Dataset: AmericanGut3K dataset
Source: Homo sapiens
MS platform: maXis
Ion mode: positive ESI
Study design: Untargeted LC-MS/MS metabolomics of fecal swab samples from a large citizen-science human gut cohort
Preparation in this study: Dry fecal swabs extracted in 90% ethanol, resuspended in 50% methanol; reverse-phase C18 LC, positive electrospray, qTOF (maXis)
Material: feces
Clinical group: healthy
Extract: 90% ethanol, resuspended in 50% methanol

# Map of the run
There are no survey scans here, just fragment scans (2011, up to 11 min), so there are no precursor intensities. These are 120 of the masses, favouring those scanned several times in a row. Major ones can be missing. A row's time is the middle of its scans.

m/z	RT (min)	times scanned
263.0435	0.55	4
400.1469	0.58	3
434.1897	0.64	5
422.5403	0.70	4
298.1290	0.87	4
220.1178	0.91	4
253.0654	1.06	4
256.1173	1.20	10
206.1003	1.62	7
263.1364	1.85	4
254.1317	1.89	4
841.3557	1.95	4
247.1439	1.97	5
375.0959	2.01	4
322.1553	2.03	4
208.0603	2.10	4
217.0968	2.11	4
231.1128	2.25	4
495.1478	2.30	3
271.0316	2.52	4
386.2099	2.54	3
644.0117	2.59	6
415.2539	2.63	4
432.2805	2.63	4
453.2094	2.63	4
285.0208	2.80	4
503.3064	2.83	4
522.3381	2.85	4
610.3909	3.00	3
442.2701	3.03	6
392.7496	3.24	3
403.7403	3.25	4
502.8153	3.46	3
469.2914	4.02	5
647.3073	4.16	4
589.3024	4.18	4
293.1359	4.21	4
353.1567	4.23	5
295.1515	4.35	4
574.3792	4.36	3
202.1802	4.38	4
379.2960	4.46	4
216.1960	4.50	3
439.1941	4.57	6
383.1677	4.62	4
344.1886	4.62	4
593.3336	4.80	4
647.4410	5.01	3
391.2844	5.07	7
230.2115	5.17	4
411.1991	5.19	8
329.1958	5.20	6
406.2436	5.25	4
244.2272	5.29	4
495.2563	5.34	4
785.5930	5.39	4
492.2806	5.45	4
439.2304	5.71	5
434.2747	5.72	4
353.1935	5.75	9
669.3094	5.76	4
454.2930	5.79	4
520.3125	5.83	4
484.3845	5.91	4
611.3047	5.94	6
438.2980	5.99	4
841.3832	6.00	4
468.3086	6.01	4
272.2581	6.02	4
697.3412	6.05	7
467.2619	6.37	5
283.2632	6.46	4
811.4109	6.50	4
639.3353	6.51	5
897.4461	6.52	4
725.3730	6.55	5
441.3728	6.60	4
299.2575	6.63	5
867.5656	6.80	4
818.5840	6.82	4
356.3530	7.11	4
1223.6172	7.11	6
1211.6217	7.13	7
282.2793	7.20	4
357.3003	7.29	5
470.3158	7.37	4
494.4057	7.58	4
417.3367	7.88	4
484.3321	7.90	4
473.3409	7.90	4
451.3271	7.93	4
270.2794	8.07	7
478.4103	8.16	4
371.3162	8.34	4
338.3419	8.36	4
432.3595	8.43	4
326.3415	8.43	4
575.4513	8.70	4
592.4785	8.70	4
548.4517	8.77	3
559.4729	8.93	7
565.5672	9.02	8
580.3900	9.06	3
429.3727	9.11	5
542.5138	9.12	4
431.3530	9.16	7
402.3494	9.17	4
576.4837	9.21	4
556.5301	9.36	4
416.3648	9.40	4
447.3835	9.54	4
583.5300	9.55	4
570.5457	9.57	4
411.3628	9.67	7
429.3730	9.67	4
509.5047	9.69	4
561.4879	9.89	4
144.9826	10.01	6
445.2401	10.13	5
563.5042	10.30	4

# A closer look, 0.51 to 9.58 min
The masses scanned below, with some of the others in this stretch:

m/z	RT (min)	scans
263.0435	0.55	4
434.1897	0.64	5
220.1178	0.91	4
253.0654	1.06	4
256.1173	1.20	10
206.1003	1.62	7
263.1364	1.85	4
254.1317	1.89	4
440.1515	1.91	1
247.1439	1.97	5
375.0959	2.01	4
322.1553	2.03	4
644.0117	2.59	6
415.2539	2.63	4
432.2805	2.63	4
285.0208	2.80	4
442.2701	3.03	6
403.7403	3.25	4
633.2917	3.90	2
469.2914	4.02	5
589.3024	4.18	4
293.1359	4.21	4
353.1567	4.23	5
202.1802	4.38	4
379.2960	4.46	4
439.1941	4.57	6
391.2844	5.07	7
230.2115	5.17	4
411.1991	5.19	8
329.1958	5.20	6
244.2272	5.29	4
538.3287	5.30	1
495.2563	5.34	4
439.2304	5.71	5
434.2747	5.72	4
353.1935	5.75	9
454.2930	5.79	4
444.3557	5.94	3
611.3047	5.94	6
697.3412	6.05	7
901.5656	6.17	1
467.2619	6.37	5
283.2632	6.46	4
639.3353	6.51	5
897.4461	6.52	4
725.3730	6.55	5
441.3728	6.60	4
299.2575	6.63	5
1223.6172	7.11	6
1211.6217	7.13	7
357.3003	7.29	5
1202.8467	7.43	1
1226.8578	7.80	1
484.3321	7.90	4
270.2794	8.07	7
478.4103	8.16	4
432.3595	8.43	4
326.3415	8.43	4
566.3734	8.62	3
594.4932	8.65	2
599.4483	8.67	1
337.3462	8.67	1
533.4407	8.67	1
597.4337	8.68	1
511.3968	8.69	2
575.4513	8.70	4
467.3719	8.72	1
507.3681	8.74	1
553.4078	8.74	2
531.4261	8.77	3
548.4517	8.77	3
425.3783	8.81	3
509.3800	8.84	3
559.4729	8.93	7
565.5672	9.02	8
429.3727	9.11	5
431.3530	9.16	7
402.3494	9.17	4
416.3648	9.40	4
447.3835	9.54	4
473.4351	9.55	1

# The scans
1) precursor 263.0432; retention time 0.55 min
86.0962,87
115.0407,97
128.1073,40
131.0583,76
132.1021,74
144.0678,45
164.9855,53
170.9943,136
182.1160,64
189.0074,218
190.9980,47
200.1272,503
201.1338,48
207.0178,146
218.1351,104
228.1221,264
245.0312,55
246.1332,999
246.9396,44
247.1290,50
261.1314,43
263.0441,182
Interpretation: Unknown.

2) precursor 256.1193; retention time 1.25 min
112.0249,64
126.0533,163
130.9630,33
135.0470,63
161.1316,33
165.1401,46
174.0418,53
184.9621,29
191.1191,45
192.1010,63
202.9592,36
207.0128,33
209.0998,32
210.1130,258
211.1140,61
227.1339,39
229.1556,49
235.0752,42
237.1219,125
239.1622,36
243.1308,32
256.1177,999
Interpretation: Mass differences fit CH2O2 to 210.1130.

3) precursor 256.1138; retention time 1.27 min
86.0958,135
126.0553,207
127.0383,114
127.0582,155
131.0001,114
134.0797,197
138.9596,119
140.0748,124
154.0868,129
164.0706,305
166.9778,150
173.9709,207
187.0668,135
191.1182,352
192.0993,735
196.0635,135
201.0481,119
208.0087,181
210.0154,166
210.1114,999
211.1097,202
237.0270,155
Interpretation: Low-mass fragments fit 86.0958 C5H12N+.

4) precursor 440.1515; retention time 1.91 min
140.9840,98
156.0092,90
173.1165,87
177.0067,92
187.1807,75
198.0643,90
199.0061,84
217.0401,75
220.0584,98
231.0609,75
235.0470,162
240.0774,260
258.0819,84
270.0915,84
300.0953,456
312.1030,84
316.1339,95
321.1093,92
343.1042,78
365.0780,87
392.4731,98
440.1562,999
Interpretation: Not annotated.

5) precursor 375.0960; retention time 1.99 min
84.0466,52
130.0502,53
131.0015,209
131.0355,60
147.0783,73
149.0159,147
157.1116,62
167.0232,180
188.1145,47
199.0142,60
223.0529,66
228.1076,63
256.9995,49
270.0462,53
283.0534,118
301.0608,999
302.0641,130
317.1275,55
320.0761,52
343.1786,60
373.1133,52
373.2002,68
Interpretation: Tentative composition C19H16N2NaO5+. A better scan would help confirm this. Estimated probability 0.83.
Annotated peaks: 130.0502: C5H8NO3+

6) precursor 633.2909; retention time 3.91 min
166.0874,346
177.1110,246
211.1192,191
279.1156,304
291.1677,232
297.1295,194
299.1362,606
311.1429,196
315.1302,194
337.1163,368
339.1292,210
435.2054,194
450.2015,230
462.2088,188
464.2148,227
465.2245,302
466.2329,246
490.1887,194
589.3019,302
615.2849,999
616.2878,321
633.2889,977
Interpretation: Mass differences fit CO2 to 589.3019.

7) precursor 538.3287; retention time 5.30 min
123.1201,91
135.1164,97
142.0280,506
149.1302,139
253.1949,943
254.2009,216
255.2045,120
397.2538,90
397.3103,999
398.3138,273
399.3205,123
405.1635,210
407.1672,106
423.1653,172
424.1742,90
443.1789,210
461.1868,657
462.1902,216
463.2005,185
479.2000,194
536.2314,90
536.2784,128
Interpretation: Mass differences fit C2H8NO4P to 397.3103. Low-mass fragments fit 135.1164 C10H15+.

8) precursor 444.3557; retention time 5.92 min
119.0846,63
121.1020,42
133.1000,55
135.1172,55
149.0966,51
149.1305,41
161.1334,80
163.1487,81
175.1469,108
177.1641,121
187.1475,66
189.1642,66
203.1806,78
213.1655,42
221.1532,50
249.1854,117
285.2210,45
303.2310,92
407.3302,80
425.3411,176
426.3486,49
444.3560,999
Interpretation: Low-mass fragments fit 135.1172 C10H15+.

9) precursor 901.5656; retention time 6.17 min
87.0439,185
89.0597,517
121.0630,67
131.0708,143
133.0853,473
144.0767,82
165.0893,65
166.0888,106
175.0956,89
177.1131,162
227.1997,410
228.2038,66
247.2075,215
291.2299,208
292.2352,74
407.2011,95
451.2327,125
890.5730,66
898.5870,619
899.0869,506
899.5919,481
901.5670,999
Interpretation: Low-mass fragments fit 144.0767 C5H10N3O2+, 133.0853 C6H13O3+, 89.0597 C4H9O2+, 87.0439 C4H7O2+. Commonly read as 133.0853 (polyethylene glycol unit), 89.0597 (polyethylene glycol unit), though other structures fit.

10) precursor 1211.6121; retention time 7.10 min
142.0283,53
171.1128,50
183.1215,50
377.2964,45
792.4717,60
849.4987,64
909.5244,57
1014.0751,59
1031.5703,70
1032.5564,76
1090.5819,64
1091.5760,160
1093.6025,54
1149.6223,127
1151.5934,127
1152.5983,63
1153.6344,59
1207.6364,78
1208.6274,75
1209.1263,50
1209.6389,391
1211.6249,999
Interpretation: Low-mass fragments fit 171.1128 C8H15N2O2+.

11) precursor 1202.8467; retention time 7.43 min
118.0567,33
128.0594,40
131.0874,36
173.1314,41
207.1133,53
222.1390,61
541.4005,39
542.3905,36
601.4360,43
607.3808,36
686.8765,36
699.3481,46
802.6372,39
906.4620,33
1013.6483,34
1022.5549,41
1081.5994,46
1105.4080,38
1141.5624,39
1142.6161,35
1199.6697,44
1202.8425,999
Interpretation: Tentative composition C62H112N11O12+.

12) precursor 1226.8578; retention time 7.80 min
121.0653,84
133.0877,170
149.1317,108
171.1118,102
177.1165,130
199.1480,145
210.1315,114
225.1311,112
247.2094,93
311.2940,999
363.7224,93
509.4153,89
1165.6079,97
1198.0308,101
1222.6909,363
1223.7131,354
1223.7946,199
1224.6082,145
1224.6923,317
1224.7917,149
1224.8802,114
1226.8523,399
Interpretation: Low-mass fragments fit 149.1317 C11H17+.

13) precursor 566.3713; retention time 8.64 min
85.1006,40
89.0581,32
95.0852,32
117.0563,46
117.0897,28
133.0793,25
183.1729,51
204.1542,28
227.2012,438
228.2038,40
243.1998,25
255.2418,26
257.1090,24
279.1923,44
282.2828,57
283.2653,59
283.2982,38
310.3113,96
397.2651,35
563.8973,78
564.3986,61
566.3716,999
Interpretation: Low-mass fragments fit 95.0852 C7H11+, 85.1006 C6H13+.

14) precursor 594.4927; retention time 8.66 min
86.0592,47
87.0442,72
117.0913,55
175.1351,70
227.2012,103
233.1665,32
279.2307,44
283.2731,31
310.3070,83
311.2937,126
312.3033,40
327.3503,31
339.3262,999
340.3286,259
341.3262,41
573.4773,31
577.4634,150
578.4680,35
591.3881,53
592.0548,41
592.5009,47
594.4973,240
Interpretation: Ion C32H68NO8+, likely [M+NH4]+ of C32H64O8; structure open. Some main peaks are unassigned, so the spectrum may be mixed.

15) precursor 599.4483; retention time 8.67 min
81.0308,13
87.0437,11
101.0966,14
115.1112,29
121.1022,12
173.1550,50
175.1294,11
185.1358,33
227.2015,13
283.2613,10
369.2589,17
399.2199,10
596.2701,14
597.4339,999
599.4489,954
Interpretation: Appears at about the same time as scan 14, and together they fit one molecule, C32H64O8, as [M+NH4]+ there and [M+Na]+ here. The ion is then C32H64NaO8+.

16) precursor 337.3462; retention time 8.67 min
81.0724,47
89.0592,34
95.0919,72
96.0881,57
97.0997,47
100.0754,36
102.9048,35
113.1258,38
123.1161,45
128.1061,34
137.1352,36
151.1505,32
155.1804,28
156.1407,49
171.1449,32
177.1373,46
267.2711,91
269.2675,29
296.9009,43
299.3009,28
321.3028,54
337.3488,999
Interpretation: Low-mass fragments fit 123.1161 C9H15+, 100.0754 C5H10NO+, 89.0592 C4H9O2+. Commonly read as 89.0592 (polyethylene glycol unit), though other structures fit.

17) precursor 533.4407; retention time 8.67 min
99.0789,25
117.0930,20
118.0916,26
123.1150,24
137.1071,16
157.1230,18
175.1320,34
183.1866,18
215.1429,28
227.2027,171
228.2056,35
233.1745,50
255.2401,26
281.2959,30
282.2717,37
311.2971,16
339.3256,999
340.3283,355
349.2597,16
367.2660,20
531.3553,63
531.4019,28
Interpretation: Ion C30H61O7+, likely [M+H]+ of C30H60O7; structure open. A better scan would help confirm this. Estimated probability 0.92.
Candidates for C30H60O7 [M+H]+, with the chance of each: CCCCCCCCCCCCCCCCCCCC(=O)OCCOCCOCCOCCOCCO (in silico): 18% | other: 82%
Annotated peaks: 233.1745: C12H25O4+ | 339.3256: C22H43O2+

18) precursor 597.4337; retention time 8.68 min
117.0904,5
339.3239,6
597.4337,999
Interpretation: The ion is C32H62NaO8+. This ion alone may not settle the call.

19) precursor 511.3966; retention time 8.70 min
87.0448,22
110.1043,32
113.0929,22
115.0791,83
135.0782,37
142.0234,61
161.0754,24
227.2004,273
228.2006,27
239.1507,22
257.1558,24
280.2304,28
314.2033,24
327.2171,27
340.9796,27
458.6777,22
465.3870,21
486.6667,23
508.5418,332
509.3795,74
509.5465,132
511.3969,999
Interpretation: Tentative composition C28H56NaO6+.

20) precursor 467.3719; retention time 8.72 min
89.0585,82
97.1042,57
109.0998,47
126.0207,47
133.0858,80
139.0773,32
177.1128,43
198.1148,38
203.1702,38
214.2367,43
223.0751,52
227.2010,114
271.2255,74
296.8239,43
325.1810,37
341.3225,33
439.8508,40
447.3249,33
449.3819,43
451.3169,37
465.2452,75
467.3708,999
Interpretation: Tentative composition C26H52NaO5+. This ion alone may not settle the call.

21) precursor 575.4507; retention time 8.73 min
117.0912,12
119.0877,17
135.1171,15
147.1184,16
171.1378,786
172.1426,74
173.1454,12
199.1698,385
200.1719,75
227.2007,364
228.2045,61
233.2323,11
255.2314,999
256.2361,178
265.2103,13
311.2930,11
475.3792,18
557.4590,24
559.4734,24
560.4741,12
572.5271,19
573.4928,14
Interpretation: Tentative composition C32H63O8+. Estimated probability 0.64.
Candidates for C32H62O8 [M+H]+, with the chance of each: CCCCCCCCCCCCCC(=O)OCCOCCOCCOCCOCCOC(=O)CCCCCCC (in silico): 16% | other: 84%
Annotated peaks: 171.1378: C10H19O2+ | 199.1698: C12H23O2+ | 227.2007: C14H27O2+ | 255.2314: C16H31O2+

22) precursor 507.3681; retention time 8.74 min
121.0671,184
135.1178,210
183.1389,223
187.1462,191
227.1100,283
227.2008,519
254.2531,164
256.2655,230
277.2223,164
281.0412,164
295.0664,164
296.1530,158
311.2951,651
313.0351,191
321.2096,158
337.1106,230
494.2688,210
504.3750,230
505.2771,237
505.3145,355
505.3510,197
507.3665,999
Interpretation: Tentative composition C30H51O6+.

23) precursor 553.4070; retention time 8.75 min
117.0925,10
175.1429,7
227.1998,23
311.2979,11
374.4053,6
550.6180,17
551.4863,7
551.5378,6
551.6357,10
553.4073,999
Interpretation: Tentative composition C30H58NaO7+. This ion alone may not settle the call.

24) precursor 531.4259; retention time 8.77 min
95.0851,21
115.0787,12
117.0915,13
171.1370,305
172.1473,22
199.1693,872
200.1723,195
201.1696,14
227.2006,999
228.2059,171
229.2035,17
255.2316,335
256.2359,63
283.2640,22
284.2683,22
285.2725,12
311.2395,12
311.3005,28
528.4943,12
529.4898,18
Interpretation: Tentative composition C30H59O7+. Estimated probability 0.59.
Candidates for C30H58O7 [M+H]+, with the chance of each: CCCCCCCCCCCC(=O)OCCOCCOCCOCCOC(=O)CCCCCCCCC: 48% | other: 52%
Annotated peaks: 171.1370: C10H19O2+ | 199.1693: C12H23O2+ | 227.2006: C14H27O2+ | 255.2316: C16H31O2+

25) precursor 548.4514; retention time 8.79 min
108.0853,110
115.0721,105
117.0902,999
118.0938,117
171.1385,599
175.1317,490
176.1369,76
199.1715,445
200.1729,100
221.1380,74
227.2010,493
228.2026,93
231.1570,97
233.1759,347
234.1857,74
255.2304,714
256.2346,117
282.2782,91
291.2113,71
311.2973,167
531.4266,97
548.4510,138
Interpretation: Tentative composition C30H62NO7+. A better scan would help confirm this. Estimated probability 0.81.
Annotated peaks: 117.0902: C6H13O2+ | 171.1385: C10H19O2+ | 175.1317: C9H19O3+ | 227.2010: C14H27O2+ | 234.1857: C15H24NO+ | 282.2782: C18H36NO+ | 291.2113: C22H27+ | 531.4266: C30H59O7+ (loss of NH3) | 548.4510: C30H62NO7+ precursor

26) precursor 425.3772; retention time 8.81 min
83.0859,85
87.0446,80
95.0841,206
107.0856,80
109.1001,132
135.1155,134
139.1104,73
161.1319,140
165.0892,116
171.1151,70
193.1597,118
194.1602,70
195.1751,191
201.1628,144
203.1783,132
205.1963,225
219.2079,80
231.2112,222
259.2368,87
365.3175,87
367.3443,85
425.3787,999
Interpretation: Tentative composition C30H49O+.

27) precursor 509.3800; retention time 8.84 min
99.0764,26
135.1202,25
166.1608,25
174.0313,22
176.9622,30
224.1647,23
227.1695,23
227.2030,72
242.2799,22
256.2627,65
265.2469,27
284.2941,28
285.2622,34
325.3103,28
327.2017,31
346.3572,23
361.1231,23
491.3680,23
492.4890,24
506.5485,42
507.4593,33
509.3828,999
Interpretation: Tentative composition C28H54NaO6+. This ion alone may not settle the call.

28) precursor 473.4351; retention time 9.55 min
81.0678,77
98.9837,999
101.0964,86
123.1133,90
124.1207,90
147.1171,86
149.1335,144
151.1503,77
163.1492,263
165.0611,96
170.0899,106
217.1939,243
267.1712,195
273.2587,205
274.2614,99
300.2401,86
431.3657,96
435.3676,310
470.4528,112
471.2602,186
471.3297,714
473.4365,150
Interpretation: Low-mass fragments fit 147.1171 C11H15+, 101.0964 C6H13O+.

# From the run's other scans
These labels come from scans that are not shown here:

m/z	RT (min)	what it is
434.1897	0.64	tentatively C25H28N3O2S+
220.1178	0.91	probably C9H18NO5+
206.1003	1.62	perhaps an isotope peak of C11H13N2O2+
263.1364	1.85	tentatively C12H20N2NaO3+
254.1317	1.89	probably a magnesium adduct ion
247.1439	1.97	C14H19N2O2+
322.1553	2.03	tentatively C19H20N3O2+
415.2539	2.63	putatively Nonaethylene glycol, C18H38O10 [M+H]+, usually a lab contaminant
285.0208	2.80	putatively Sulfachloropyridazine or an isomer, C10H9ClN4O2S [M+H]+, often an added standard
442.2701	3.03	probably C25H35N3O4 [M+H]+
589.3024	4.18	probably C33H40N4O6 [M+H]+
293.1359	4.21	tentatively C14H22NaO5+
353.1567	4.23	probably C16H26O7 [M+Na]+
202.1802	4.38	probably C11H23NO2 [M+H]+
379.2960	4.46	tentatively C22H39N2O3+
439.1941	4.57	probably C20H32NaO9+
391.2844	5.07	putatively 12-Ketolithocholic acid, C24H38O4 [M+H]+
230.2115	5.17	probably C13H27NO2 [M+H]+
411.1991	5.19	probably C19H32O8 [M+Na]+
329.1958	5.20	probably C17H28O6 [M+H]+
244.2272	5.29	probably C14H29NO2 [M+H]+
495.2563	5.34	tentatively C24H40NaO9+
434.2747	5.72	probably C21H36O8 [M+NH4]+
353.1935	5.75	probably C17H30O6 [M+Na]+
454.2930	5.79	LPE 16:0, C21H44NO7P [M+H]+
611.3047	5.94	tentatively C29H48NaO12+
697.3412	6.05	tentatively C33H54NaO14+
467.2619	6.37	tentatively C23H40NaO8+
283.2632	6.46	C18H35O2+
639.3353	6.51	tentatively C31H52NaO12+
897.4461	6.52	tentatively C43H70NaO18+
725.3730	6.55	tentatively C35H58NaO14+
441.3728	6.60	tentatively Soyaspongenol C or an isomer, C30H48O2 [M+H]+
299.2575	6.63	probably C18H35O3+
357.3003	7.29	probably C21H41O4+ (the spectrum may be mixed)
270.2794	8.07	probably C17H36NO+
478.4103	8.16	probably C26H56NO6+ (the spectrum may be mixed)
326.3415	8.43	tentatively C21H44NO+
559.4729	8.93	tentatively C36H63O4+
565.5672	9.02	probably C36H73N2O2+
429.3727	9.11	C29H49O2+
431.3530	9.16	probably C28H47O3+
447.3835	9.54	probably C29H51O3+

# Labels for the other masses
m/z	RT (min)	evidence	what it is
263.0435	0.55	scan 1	unlabelled
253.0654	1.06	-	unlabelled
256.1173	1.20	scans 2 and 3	unlabelled
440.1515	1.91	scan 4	unlabelled
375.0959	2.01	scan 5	tentatively C19H16N2NaO5+
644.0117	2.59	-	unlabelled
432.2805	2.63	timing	probably [M+NH4]+ of the molecule that gives 415.2539 (putatively Nonaethylene glycol), usually a lab contaminant
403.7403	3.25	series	likely an ethoxylated polymer, in a series with steps of C2H4O
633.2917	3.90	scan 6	unlabelled
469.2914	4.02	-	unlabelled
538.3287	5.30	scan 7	unlabelled
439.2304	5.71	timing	probably [M+Na]+ of the molecule that gives 434.2747 (C21H36O8)
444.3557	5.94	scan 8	unlabelled
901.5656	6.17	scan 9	unlabelled
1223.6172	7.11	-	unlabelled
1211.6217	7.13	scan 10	unlabelled
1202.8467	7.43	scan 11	tentatively C62H112N11O12+
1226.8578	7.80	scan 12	unlabelled
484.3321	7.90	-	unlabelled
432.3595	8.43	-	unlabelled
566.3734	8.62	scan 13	unlabelled
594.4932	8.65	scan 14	probably C32H64O8 [M+NH4]+ (the spectrum may be mixed)
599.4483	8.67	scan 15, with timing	probably [M+Na]+ of the molecule that gives 594.4932 (C32H64O8)
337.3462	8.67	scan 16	unlabelled
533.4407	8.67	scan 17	probably C30H60O7 [M+H]+
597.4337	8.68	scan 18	probably C32H62NaO8+
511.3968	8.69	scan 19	tentatively C28H56NaO6+
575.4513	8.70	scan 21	tentatively C32H63O8+
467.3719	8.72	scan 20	tentatively C26H52NaO5+
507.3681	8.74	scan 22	tentatively C30H51O6+
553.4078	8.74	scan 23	tentatively C30H58NaO7+
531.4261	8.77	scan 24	tentatively C30H59O7+
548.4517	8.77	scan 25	tentatively C30H62NO7+
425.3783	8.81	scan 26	tentatively C30H49O+
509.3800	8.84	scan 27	tentatively C28H54NaO6+
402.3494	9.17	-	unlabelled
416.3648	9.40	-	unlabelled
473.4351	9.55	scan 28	unlabelled

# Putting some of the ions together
- At 2.63 min, 2 masses probably come from one molecule, putatively Nonaethylene glycol (C18H38O10), usually a lab contaminant: 415.2539 [M+H]+ and 432.2805 [M+NH4]+.
- At 5.72 min, 2 masses probably come from one molecule, C21H36O8: 434.2747 [M+NH4]+ and 439.2304 [M+Na]+.
- At 8.65 min, 2 masses probably come from one molecule, C32H64O8: 594.4932 [M+NH4]+ and 599.4483 [M+Na]+.